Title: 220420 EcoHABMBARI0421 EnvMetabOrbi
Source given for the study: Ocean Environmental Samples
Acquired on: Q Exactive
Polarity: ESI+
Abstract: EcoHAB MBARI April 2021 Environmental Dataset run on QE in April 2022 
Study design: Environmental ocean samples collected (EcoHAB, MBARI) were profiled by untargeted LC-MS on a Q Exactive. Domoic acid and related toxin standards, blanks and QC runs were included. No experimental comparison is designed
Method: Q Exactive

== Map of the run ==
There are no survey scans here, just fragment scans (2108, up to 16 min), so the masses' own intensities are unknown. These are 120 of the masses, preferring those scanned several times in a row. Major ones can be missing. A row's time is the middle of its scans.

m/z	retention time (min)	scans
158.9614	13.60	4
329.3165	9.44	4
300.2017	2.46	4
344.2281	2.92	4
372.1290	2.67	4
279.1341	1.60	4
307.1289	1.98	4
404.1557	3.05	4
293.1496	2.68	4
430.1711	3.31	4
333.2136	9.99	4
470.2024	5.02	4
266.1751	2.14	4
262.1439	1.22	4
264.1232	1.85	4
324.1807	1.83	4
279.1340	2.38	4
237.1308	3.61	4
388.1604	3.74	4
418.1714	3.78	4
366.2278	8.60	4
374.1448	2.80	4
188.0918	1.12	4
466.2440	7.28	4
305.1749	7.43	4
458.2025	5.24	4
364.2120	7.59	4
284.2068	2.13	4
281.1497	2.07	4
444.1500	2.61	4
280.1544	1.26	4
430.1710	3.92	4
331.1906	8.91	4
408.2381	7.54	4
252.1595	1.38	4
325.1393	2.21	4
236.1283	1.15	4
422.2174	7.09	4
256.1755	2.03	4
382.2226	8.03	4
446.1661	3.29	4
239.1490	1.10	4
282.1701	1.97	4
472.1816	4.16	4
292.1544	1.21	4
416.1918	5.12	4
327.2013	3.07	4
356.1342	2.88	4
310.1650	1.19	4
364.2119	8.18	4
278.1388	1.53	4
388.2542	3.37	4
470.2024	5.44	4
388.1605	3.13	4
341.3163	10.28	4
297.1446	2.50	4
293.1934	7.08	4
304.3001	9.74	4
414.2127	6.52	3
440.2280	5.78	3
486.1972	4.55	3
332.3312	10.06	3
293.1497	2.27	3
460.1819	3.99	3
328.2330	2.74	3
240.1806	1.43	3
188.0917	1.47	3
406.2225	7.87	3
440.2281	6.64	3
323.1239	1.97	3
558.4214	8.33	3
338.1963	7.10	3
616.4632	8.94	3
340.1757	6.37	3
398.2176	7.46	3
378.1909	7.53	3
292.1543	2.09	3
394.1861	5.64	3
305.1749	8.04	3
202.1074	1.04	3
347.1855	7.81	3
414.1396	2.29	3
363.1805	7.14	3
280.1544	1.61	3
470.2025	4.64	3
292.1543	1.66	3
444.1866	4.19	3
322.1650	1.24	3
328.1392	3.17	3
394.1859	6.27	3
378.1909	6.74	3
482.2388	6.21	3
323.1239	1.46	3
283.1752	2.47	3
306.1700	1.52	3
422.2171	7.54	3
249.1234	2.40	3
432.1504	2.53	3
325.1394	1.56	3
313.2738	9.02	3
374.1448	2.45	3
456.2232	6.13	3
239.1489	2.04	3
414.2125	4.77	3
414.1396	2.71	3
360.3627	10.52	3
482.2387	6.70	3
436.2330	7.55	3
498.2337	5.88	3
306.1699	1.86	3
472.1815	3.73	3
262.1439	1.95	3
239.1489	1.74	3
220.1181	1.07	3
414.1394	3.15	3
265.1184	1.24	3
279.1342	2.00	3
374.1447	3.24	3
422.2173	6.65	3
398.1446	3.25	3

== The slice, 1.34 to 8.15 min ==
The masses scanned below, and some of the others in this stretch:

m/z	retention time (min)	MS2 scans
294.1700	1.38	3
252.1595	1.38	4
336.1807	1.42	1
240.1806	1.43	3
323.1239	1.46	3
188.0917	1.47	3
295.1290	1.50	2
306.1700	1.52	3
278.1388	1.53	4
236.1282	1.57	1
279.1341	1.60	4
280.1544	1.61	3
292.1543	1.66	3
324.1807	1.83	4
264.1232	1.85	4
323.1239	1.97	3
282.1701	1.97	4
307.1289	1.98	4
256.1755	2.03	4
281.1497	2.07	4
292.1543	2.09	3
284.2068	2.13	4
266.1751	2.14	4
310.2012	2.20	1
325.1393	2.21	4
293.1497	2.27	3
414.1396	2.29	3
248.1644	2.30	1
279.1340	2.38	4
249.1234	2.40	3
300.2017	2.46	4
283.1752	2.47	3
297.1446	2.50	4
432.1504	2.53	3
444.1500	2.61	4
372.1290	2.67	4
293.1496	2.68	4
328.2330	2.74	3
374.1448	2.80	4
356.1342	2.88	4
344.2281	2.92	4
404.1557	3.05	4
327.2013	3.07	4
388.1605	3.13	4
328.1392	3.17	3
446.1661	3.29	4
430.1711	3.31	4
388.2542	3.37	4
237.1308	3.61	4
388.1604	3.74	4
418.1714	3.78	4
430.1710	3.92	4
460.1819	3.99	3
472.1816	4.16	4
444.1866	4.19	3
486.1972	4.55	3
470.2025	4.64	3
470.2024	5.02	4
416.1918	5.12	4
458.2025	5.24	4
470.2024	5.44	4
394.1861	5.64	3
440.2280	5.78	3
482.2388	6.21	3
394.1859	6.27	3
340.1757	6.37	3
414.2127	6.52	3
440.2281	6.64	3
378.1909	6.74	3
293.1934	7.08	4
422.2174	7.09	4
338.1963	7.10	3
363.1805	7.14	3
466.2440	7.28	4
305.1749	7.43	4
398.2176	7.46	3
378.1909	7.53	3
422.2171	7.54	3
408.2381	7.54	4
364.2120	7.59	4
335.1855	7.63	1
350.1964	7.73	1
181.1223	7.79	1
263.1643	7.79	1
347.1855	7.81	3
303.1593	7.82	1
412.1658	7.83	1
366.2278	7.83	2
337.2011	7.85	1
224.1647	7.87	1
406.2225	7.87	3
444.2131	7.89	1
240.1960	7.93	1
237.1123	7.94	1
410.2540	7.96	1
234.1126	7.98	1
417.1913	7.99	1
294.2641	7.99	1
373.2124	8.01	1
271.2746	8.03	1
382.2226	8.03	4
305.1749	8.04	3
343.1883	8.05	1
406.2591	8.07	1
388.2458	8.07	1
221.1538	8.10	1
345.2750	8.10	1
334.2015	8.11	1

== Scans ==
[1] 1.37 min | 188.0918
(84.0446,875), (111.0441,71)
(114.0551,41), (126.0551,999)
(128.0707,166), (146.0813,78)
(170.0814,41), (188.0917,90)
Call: Composition C8H14NO4+; not identified further. (p = 1.00).
Assigned peaks: 188.0917 C8H14NO4+ precursor | 170.0814 C8H12NO3+ loss of H2O | 146.0813 C6H12NO3+ loss of C2H2O | 128.0707 C6H10NO2+ loss of C2H4O2 | 126.0551 C6H8NO2+ loss of C2H6O2 | 114.0551 C5H8NO2+ loss of C3H6O2 | 111.0441 C6H7O2+ loss of C2H7NO2 | 84.0446 C4H6NO+ loss of C4H8O3

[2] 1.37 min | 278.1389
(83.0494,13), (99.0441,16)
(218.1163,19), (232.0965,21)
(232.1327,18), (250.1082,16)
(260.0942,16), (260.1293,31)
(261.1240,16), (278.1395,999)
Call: Composition C15H20NO4+; not identified further. (p = 0.98).
Assigned peaks: 278.1395 C15H20NO4+ precursor | 260.1293 C15H18NO3+ loss of H2O | 250.1082 C13H16NO4+ loss of C2H4 | 232.1327 C14H18NO2+ loss of CH2O2 | 232.0965 C13H14NO3+ loss of C2H6O | 99.0441 C5H7O2+ loss of C10H13NO2 | 83.0494 C5H7O+ loss of C10H13NO3

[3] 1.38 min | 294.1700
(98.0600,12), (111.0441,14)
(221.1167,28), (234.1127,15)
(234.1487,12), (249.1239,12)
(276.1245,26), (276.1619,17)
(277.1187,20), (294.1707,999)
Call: Composition C16H24NO4+; not identified further. (p = 0.94).
Assigned peaks: 294.1707 C16H24NO4+ precursor | 234.1487 C14H20NO2+ loss of C2H4O2 | 234.1127 C13H16NO3+ loss of C3H8O | 221.1167 C13H17O3+ loss of C3H7NO | 111.0441 C6H7O2+ loss of C10H17NO2 | 98.0600 C5H8NO+ loss of C11H16O3

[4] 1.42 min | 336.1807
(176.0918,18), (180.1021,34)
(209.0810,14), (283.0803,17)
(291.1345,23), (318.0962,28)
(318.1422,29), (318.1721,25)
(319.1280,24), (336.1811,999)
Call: Likely formula C18H25NO5 ([M+H]+, ion C18H26NO5+). (p = 0.80).
Assigned peaks: 336.1811 C18H26NO5+ precursor | 209.0810 C11H13O4+ loss of C7H13NO | 180.1021 C10H14NO2+ loss of C8H12O3 | 176.0918 C7H14NO4+ loss of C11H12O

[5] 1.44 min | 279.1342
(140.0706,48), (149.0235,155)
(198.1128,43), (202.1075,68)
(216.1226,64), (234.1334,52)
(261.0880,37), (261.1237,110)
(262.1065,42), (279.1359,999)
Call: Composition C14H19N2O4+; not identified further. (p = 0.94).
Assigned peaks: 279.1359 C14H19N2O4+ precursor | 261.1237 C14H17N2O3+ loss of H2O | 202.1075 C9H16NO4+ loss of C5H3N | 198.1128 C10H16NO3+ loss of C4H3NO | 149.0235 C8H5O3+ loss of C6H14N2O | 140.0706 C7H10NO2+ loss of C7H9NO2

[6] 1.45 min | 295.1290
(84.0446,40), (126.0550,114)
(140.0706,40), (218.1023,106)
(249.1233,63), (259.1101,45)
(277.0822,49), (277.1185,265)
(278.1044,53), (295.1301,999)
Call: Composition C14H19N2O5+; not identified further. (p = 1.00).
Assigned peaks: 295.1301 C14H19N2O5+ precursor | 277.1185 C14H17N2O4+ loss of H2O | 249.1233 C13H17N2O3+ loss of CH2O2 | 218.1023 C9H16NO5+ loss of C5H3N | 140.0706 C7H10NO2+ loss of C7H9NO3 | 126.0550 C6H8NO2+ loss of C8H11NO3 | 84.0446 C4H6NO+

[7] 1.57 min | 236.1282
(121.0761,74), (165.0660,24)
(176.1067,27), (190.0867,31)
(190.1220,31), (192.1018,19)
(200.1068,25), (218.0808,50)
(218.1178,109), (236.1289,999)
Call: Likely formula C13H17NO3 ([M+H]+, ion C13H18NO3+). (p = 0.83).
Assigned peaks: 236.1289 C13H18NO3+ precursor | 218.1178 C13H16NO2+ loss of H2O | 200.1068 C13H14NO+ loss of 2 H2O | 192.1018 C11H14NO2+ loss of C2H4O | 190.1220 C12H16NO+ loss of CH2O2 | 190.0867 C11H12NO2+ loss of C2H6O | 176.1067 C11H14NO+ loss of C2H4O2

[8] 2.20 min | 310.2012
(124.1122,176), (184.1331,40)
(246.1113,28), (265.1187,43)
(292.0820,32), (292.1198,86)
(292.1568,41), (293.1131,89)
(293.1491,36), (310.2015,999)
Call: Ion formula probably C17H28NO4+.

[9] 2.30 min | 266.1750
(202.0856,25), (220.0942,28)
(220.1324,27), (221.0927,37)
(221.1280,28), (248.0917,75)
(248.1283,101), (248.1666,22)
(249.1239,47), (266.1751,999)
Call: Composition C15H24NO3+; not identified further.

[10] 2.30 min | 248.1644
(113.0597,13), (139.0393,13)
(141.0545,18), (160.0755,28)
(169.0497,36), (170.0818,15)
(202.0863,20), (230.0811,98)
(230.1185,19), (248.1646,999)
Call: Ion formula probably C15H22NO2+.

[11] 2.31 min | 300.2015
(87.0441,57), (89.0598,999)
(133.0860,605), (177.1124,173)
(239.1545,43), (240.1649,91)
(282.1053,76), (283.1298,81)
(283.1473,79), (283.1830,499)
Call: [M+NH4]+ of C12H26O7; best candidate, uncertain: Hexaethylene glycol, OCCOCCOCCOCCOCCOCCO. (p = 0.62).
Ranked candidates for C12H26O7 [M+NH4]+: 0.62 Hexaethylene glycol, OCCOCCOCCOCCOCCOCCO | 0.38 other
Assigned peaks: 133.0860 C6H13O3+ | 89.0598 C4H9O2+ | 87.0441 C4H7O2+

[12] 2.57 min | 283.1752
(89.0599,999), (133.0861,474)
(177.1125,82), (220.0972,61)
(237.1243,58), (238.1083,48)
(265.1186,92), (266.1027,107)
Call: This mass peaks at the same time as that of scan 11, and together they fit one molecule, C12H26O7, as [M+NH4]+ there and [M+H]+ here. Likely Hexaethylene glycol, OCCOCCOCCOCCOCCOCCO (C12H26O7, [M+H]+). (p = 0.83). Class: Organooxygen compounds.
Ranked candidates for C12H26O7 [M+H]+: 0.83 Hexaethylene glycol, OCCOCCOCCOCCOCCOCCO | 0.17 other
Assigned peaks: 177.1125 C8H17O4+ from *CCOCCOCCOCCO | 133.0861 C6H13O3+ from *CCOCCOCCO | 89.0599 C4H9O2+ from *CCOCCO

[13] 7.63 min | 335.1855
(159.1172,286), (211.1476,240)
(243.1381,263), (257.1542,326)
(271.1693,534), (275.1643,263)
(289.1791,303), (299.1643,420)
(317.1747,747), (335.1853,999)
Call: Composition C19H27O5+; not identified further. (p = 1.00).
Assigned peaks: 335.1853 C19H27O5+ precursor | 317.1747 C19H25O4+ loss of H2O | 299.1643 C19H23O3+ loss of 2 H2O | 289.1791 C18H25O3+ loss of CH2O2 | 275.1643 C17H23O3+ loss of C2H4O2 | 271.1693 C18H23O2+ loss of CH2O2 + H2O | 257.1542 C17H21O2+ loss of C2H6O3 | 243.1381 C16H19O2+ loss of C3H8O3 | 211.1476 C16H19+ loss of C3H8O5 | 159.1172 C12H15+ loss of C7H12O5

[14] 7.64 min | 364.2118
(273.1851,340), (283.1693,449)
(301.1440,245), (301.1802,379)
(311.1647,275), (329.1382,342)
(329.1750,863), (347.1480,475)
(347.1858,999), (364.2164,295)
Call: Likely formula C20H26O5 ([M+NH4]+, ion C20H30NO5+). (p = 0.98).
Assigned peaks: 364.2164 C20H30NO5+ precursor | 347.1858 C20H27O5+ loss of NH3 | 329.1750 C20H25O4+ loss of H2O + NH3 | 311.1647 C20H23O3+ loss of 2 H2O + NH3 | 301.1802 C19H25O3+ loss of CH5NO2 | 301.1440 C18H21O4+ | 283.1693 C19H23O2+ | 273.1851 C18H25O2+ loss of C2H5NO3

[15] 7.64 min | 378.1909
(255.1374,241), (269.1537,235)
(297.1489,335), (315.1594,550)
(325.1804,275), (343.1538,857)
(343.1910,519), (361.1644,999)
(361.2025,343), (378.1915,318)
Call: Likely formula C20H24O6 ([M+NH4]+, ion C20H28NO6+). (p = 0.97).
Assigned peaks: 378.1915 C20H28NO6+ precursor | 361.1644 C20H25O6+ loss of NH3 | 343.1538 C20H23O5+ loss of H2O + NH3 | 315.1594 C19H23O4+ loss of CH5NO2 | 297.1489 C19H21O3+ | 269.1537 C18H21O2+ loss of C2H7NO4 | 255.1374 C17H19O2+ loss of C3H9NO4

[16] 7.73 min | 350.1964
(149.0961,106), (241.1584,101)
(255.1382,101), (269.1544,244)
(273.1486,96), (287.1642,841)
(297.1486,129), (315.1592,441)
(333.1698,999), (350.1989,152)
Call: Composition C19H28NO5+; not identified further. (p = 1.00).
Assigned peaks: 350.1989 C19H28NO5+ precursor | 333.1698 C19H25O5+ loss of NH3 | 315.1592 C19H23O4+ loss of H2O + NH3 | 297.1486 C19H21O3+ loss of 2 H2O + NH3 | 287.1642 C18H23O3+ loss of CH5NO2 | 273.1486 C17H21O3+ loss of C2H7NO2 | 269.1544 C18H21O2+ | 255.1382 C17H19O2+ | 241.1584 C17H21O+ loss of C2H7NO4 | 149.0961 C10H13O+

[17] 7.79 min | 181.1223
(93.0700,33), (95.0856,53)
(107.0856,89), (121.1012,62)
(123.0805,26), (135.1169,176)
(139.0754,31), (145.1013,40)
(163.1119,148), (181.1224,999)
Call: C11H16O2, seen as [M+H]+. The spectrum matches Dihydroactinidiolide, CC1(C)CCCC2(C)OC(=O)C=C12 (MSI level 2). Class: Benzofurans.
Assigned peaks: 181.1224 C11H17O2+ precursor | 163.1119 C11H15O+ loss of H2O | 145.1013 C11H13+ loss of 2 H2O | 139.0754 C8H11O2+ loss of C3H6 | 135.1169 C10H15+ loss of CH2O2 | 123.0805 C8H11O+ loss of C3H6O | 121.1012 C9H13+ loss of C2H4O2 | 107.0856 C8H11+ loss of C3H6O2 | 95.0856 C7H11+ loss of C4H6O2 | 93.0700 C7H9+ loss of C4H8O2

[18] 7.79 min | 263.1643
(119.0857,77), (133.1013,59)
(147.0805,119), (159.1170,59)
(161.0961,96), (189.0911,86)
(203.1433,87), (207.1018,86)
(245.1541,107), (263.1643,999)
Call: Composition C16H23O3+; not identified further. (p = 1.00).
Assigned peaks: 263.1643 C16H23O3+ precursor | 245.1541 C16H21O2+ loss of H2O | 207.1018 C12H15O3+ loss of C4H8 | 203.1433 C14H19O+ loss of C2H4O2 | 189.0911 C12H13O2+ loss of C4H10O | 161.0961 C11H13O+ loss of C5H10O2 | 159.1170 C12H15+ loss of C4H8O3 | 147.0805 C10H11O+ loss of C6H12O2 | 133.1013 C10H13+ loss of C6H10O3 | 119.0857 C9H11+ loss of C7H12O3

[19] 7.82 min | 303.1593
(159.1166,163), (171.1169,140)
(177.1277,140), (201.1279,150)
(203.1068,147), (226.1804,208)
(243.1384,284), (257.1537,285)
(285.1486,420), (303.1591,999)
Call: Composition C18H23O4+; not identified further. (p = 1.00).
Assigned peaks: 303.1591 C18H23O4+ precursor | 285.1486 C18H21O3+ loss of H2O | 257.1537 C17H21O2+ loss of CH2O2 | 243.1384 C16H19O2+ loss of C2H4O2 | 203.1068 C13H15O2+ loss of C5H8O2 | 201.1279 C14H17O+ loss of C4H6O3 | 177.1277 C12H17O+ loss of C6H6O3 | 171.1169 C13H15+ loss of C5H8O4 | 159.1166 C12H15+ loss of C6H8O4

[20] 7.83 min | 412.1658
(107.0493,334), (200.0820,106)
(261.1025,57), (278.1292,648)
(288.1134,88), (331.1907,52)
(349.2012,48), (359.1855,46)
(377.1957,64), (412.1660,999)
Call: Tentative: Coelenteramide (C25H21N3O3, [M+H]+), OC(Cc1ccc(O)cc1)=Nc1ncc(-c2ccc(O)cc2)nc1Cc1ccccc1, or a close isomer. (Benzenoids / Benzene and substituted derivatives).
Assigned peaks: 412.1660 C25H22N3O3+ precursor | 288.1134 C18H14N3O+ loss of C7H8O2 | 278.1292 C17H16N3O+ loss of C8H6O2 | 261.1025 C17H13N2O+ loss of C8H9NO2 | 200.0820 C11H10N3O+ | 107.0493 C7H7O+

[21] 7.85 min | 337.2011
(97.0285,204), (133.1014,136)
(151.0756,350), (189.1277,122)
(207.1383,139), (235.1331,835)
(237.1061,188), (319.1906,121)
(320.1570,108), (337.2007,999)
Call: Composition C19H29O5+; not identified further. (p = 1.00).
Assigned peaks: 337.2007 C19H29O5+ precursor | 319.1906 C19H27O4+ loss of H2O | 235.1331 C14H19O3+ loss of C5H10O2 | 207.1383 C13H19O2+ loss of C6H10O3 | 189.1277 C13H17O+ loss of C6H12O4 | 151.0756 C9H11O2+ loss of C10H18O3 | 133.1014 C10H13+ | 97.0285 C5H5O2+

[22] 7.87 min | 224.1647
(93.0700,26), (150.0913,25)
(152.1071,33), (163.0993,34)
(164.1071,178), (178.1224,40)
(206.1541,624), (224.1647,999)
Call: Likely formula C13H21NO2 ([M+H]+, ion C13H22NO2+). (p = 0.85).
Assigned peaks: 224.1647 C13H22NO2+ precursor | 206.1541 C13H20NO+ loss of H2O | 178.1224 C11H16NO+ loss of C2H6O | 164.1071 C10H14NO+ loss of C3H8O | 152.1071 C9H14NO+ loss of C4H8O | 150.0913 C9H12NO+ loss of C4H10O | 93.0700 C7H9+ loss of C6H13NO2

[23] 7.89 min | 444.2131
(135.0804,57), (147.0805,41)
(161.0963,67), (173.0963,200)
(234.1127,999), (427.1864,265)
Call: Composition C23H30N3O6+; not identified further. (p = 1.00). Class: Benzene and substituted derivatives.
Assigned peaks: 427.1864 C23H27N2O6+ loss of NH3 | 234.1127 C13H16NO3+ | 173.0963 C12H13O+ | 161.0963 C11H13O+ | 147.0805 C10H11O+ | 135.0804 C9H11O+

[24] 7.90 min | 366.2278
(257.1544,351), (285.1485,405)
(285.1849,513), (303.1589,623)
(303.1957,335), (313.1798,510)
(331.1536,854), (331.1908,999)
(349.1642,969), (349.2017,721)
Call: Likely formula C20H28O5 ([M+NH4]+, ion C20H32NO5+). (p = 0.97).
Assigned peaks: 349.2017 C20H29O5+ loss of NH3 | 331.1908 C20H27O4+ loss of H2O + NH3 | 313.1798 C20H25O3+ loss of 2 H2O + NH3 | 303.1957 C19H27O3+ loss of CH5NO2 | 303.1589 C18H23O4+ | 285.1849 C19H25O2+ | 285.1485 C18H21O3+ | 257.1544 C17H21O2+

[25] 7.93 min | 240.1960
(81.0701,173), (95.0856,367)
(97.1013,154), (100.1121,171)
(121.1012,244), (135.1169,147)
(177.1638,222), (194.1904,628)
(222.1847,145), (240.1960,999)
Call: Composition C14H26NO2+; not identified further. (p = 1.00).
Ranked candidates: 0.11 14-amino-14-oxotetradecanoic acid, NC(=O)CCCCCCCCCCCCC(=O)O as [M+H-H2O]+ (in silico) | 0.09 azacyclopentadecane-2,15-dione, O=C1CCCCCCCCCCCCC(=O)N1 as [M+H]+ | 0.05 13-cyanotridecanoic acid, N#CCCCCCCCCCCCCC(=O)O as [M+H]+ | 0.75 other
Assigned peaks: 240.1960 C14H26NO2+ precursor | 222.1847 C14H24NO+ loss of H2O | 194.1904 C13H24N+ loss of CH2O2 | 177.1638 C13H21+ loss of CH5NO2 | 135.1169 C10H15+ loss of C4H11NO2 | 121.1012 C9H13+ loss of C5H13NO2 | 100.1121 C6H14N+ loss of C8H12O2 | 97.1013 C7H13+ loss of C7H13NO2 | 95.0856 C7H11+ loss of C7H15NO2 | 81.0701 C6H9+ loss of C8H17NO2

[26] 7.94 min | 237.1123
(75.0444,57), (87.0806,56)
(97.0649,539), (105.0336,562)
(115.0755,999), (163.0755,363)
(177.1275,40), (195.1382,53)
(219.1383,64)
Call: Likely formula C13H16O4 ([M+H]+, ion C13H17O4+). (p = 0.95). Class: Benzene and substituted derivatives.
Assigned peaks: 163.0755 C10H11O2+ loss of C3H6O2 | 115.0755 C6H11O2+ loss of C7H6O2 | 105.0336 C7H5O+ loss of C6H12O3 | 97.0649 C6H9O+ loss of C7H8O3 | 87.0806 C5H11O+ loss of C8H6O3 | 75.0444 C3H7O2+ loss of C10H10O2

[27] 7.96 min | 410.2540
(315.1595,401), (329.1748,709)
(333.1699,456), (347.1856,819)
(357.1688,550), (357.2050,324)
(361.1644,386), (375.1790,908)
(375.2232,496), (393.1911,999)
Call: Likely formula C22H32O6 ([M+NH4]+, ion C22H36NO6+). (p = 0.94).
Assigned peaks: 347.1856 C20H27O5+ | 333.1699 C19H25O5+ | 329.1748 C20H25O4+ | 315.1595 C19H23O4+

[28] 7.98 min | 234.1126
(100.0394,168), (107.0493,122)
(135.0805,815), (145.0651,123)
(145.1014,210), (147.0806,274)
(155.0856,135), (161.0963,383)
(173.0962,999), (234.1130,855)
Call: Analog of Metaxalone (Cc1cc(C)cc(OCC2CNC(=O)O2)c1); mass difference +12.0000, +C. 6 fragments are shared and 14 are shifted. So [M+H]+ of C13H15NO3. Treat the relationship as a lead only.
Assigned peaks: 234.1130 C13H16NO3+ precursor | 173.0962 C12H13O+ loss of CH3NO2 | 161.0963 C11H13O+ loss of C2H3NO2 | 155.0856 C12H11+ loss of CH5NO3 | 147.0806 C10H11O+ loss of C3H5NO2 | 145.1014 C11H13+ loss of C2H3NO3 | 145.0651 C10H9O+ loss of C3H7NO2 | 135.0805 C9H11O+ loss of C4H5NO2 | 107.0493 C7H7O+ loss of C6H9NO2 | 100.0394 C4H6NO2+ loss of C9H10O

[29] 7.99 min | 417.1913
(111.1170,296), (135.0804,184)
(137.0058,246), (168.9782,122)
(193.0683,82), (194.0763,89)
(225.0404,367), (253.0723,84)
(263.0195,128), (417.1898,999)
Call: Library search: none. No formula scored well. Low-mass fragments fit 135.0804 C9H11O+, 111.1170 C8H15+.

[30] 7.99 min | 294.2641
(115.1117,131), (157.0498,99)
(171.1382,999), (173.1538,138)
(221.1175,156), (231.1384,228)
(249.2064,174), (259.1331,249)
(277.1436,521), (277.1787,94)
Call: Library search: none. No formula scored well. Neutral losses: C2H7N to 249.2064.

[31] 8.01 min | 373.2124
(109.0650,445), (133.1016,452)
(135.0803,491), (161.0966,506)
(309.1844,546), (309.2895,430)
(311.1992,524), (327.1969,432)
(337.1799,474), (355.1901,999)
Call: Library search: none. No formula scored well. Low-mass fragments fit 135.0803 C9H11O+, 133.1016 C10H13+, 109.0650 C7H9O+.

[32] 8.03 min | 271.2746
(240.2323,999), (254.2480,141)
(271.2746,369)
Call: [M+H]+ of C16H34N2O; a weak lead is N-[3-(methylamino)propyl]dodecanamide, CCCCCCCCCCCC(=O)NCCCNC or something close to it. (p = 0.67).
Assigned peaks: 271.2746 C16H35N2O+ precursor | 254.2480 C16H32NO+ loss of NH3 | 240.2323 C15H30NO+ loss of CH5N

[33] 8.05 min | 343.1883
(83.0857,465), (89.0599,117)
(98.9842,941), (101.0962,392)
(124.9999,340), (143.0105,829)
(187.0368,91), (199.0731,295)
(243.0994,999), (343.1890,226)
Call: [M+H]+ of C14H31O7P; best candidate, uncertain: bis(2-butoxyethyl) 2-hydroxyethyl phosphate, CCCCOCCOP(=O)(OCCO)OCCOCCCC. (p = 0.63). Class: Organic phosphoric acids and derivatives.
Ranked candidates for C14H31O7P [M+H]+: 0.63 bis(2-butoxyethyl) 2-hydroxyethyl phosphate, CCCCOCCOP(=O)(OCCO)OCCOCCCC | 0.05 CCCCOCCOCCOP(=O)(O)OCCOCCCC (in silico) | 0.32 other
Assigned peaks: 343.1890 C14H32O7P+ precursor | 243.0994 C8H20O6P+ loss of C6H12O | 199.0731 C6H16O5P+ loss of C8H16O2 | 187.0368 C4H12O6P+ loss of C10H20O | 143.0105 C2H8O5P+ | 124.9999 C2H6O4P+ | 101.0962 C6H13O+ | 98.9842 H4O4P+ | 89.0599 C4H9O2+ | 83.0857 C6H11+

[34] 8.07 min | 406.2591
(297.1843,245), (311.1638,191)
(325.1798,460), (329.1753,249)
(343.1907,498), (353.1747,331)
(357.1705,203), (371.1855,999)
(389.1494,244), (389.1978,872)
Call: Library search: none. No formula scored well.

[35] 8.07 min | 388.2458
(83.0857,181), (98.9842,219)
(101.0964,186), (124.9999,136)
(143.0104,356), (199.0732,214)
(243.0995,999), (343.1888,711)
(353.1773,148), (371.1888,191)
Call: Likely formula C16H35O7P ([M+NH4]+, ion C16H39NO7P+). (p = 0.77).
Assigned peaks: 343.1888 C14H32O7P+ loss of C2H7N | 243.0995 C8H20O6P+ loss of C8H19NO | 199.0732 C6H16O5P+ loss of C10H23NO2 | 143.0104 C2H8O5P+ | 124.9999 C2H6O4P+ | 101.0964 C6H13O+ | 98.9842 H4O4P+ | 83.0857 C6H11+

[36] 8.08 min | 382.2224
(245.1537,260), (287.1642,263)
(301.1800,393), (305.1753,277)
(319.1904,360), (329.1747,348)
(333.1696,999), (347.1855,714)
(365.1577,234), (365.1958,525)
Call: Likely formula C20H28O6 ([M+NH4]+, ion C20H32NO6+). (p = 0.97).
Assigned peaks: 365.1958 C20H29O6+ loss of NH3 | 347.1855 C20H27O5+ loss of H2O + NH3 | 333.1696 C19H25O5+ | 329.1747 C20H25O4+ loss of 2 H2O + NH3 | 319.1904 C19H27O4+ loss of CH5NO2 | 305.1753 C18H25O4+ loss of C2H7NO2 | 301.1800 C19H25O3+ | 287.1642 C18H23O3+ | 245.1537 C16H21O2+ loss of C4H11NO4

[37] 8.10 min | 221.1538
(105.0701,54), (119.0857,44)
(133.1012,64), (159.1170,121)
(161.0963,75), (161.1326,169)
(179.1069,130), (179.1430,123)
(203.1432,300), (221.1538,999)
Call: Composition C14H21O2+; not identified further. (p = 0.99).
Assigned peaks: 221.1538 C14H21O2+ precursor | 203.1432 C14H19O+ loss of H2O | 179.1430 C12H19O+ loss of C2H2O | 179.1069 C11H15O2+ loss of C3H6 | 161.1326 C12H17+ loss of C2H4O2 | 161.0963 C11H13O+ loss of C3H8O | 159.1170 C12H15+ loss of C2H6O2 | 133.1012 C10H13+ loss of C4H8O2 | 119.0857 C9H11+ loss of C5H10O2 | 105.0701 C8H9+ loss of C6H12O2

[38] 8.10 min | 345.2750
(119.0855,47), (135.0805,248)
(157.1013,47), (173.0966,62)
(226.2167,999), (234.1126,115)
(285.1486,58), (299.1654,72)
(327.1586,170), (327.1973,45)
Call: Likely formula C18H36N2O4 ([M+H]+, ion C18H37N2O4+). (p = 0.75).
Ranked candidates for C18H36N2O4 [M+H]+: 0.35 CCCCCCCCCCCC(=O)NCCN(CCO)CC(=O)O | 0.65 other
Assigned peaks: 226.2167 C14H28NO+ loss of C4H9NO3 | 173.0966 C12H13O+ | 157.1013 C12H13+ | 135.0805 C9H11O+ | 119.0855 C9H11+

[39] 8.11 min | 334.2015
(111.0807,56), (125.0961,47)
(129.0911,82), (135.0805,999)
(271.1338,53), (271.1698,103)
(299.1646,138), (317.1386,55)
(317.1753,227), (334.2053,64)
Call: Likely formula C19H24O4 ([M+NH4]+, ion C19H28NO4+). (p = 0.96).
Assigned peaks: 334.2053 C19H28NO4+ precursor | 317.1753 C19H25O4+ loss of NH3 | 299.1646 C19H23O3+ loss of H2O + NH3 | 271.1698 C18H23O2+ loss of CH5NO2 | 271.1338 C17H19O3+ | 135.0805 C9H11O+ loss of C10H17NO3 | 129.0911 C7H13O2+ | 125.0961 C8H13O+ | 111.0807 C7H11O+

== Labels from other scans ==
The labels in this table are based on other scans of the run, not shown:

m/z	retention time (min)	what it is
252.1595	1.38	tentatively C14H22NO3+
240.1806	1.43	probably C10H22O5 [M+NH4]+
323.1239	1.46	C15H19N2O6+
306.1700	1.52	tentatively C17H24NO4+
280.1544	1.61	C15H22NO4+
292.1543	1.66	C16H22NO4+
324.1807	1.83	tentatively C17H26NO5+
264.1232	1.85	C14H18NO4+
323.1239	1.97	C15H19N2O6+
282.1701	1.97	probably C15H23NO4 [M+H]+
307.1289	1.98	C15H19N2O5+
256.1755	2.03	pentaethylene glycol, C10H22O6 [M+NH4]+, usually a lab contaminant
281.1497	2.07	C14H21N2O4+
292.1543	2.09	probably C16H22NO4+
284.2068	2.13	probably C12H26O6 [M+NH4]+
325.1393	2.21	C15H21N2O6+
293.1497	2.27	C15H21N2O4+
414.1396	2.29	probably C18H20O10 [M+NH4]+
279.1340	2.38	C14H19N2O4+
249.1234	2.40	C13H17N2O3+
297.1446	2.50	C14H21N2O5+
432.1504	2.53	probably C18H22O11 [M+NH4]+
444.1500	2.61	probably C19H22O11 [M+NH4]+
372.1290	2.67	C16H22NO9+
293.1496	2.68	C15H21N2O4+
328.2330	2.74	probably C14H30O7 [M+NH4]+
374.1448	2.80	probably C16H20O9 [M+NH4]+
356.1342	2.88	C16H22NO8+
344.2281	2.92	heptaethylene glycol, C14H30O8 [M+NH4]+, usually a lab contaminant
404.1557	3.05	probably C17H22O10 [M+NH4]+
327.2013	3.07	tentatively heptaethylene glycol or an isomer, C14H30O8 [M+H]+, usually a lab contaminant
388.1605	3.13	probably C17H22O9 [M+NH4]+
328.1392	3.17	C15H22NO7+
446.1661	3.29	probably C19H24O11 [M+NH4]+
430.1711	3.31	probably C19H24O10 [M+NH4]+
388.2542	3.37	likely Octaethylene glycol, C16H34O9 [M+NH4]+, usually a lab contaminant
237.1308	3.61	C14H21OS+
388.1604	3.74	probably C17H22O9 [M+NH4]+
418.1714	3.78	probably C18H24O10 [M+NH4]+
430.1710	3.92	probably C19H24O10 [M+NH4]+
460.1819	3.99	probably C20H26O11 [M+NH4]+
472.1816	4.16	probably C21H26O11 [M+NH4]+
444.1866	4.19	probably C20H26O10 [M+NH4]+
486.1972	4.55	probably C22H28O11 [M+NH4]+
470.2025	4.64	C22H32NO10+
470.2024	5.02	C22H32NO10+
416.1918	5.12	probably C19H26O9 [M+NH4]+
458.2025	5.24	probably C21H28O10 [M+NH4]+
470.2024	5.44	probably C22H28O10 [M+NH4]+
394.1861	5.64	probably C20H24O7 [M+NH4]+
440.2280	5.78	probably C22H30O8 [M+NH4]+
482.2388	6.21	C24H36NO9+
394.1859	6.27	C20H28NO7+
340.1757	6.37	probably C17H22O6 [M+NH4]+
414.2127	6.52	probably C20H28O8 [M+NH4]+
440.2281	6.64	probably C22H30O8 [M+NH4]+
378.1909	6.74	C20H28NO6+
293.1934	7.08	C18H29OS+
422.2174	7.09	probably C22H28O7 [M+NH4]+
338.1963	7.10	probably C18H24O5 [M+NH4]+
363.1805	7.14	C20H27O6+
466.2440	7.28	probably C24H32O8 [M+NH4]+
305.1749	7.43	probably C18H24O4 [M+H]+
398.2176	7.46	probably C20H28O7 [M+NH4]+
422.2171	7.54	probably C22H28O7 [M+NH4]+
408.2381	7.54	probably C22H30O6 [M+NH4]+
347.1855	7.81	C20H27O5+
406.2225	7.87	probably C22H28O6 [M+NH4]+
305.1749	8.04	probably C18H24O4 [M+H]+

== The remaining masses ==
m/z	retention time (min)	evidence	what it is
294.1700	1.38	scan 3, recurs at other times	C16H24NO4+ (perhaps background, or a peak's tail)
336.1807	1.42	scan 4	probably C18H25NO5 [M+H]+
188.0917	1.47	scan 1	C8H14NO4+
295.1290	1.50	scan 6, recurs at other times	C14H19N2O5+ (perhaps background, or a peak's tail)
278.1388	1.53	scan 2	C15H20NO4+
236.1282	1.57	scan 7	probably C13H17NO3 [M+H]+
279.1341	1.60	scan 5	C14H19N2O4+
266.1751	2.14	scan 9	probably C15H24NO3+
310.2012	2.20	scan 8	tentatively C17H28NO4+
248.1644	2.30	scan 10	tentatively C15H22NO2+
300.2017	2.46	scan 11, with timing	probably [M+NH4]+ of the molecule that gives 283.1752 (likely Hexaethylene glycol), usually a lab contaminant
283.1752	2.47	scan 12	likely Hexaethylene glycol, C12H26O7 [M+H]+, usually a lab contaminant
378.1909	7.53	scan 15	probably C20H24O6 [M+NH4]+
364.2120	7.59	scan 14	probably C20H26O5 [M+NH4]+
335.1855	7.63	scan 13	C19H27O5+
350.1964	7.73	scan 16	C19H28NO5+
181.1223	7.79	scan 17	putatively Dihydroactinidiolide, C11H16O2 [M+H]+
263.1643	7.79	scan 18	C16H23O3+
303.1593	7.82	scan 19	C18H23O4+
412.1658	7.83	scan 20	tentatively Coelenteramide or an isomer, C25H21N3O3 [M+H]+
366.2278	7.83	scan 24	probably C20H28O5 [M+NH4]+
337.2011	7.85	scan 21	C19H29O5+
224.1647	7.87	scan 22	probably C13H21NO2 [M+H]+
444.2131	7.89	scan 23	C23H30N3O6+
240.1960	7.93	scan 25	C14H26NO2+
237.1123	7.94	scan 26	probably C13H16O4 [M+H]+
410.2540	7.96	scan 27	probably C22H32O6 [M+NH4]+
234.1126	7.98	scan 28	probably C13H15NO3 [M+H]+
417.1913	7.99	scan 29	unknown
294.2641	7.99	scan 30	unknown
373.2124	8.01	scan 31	unknown
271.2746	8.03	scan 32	tentatively N-[3-(methylamino)propyl]dodecanamide or an isomer, C16H34N2O [M+H]+, usually a lab contaminant
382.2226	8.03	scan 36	probably C20H28O6 [M+NH4]+
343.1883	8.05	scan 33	tentatively bis(2-butoxyethyl) 2-hydroxyethyl phosphate, C14H31O7P [M+H]+, usually a lab contaminant
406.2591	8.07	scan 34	unknown
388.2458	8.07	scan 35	probably C16H35O7P [M+NH4]+
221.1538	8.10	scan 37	C14H21O2+
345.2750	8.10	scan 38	probably C18H36N2O4 [M+H]+
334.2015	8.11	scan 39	probably C19H24O4 [M+NH4]+, in a PEG-type series, so probably a contaminant

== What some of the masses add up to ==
- At 2.47 min, 2 masses probably come from one molecule, likely Hexaethylene glycol (C12H26O7), usually a lab contaminant: 283.1752 [M+H]+ and 300.2017 [M+NH4]+.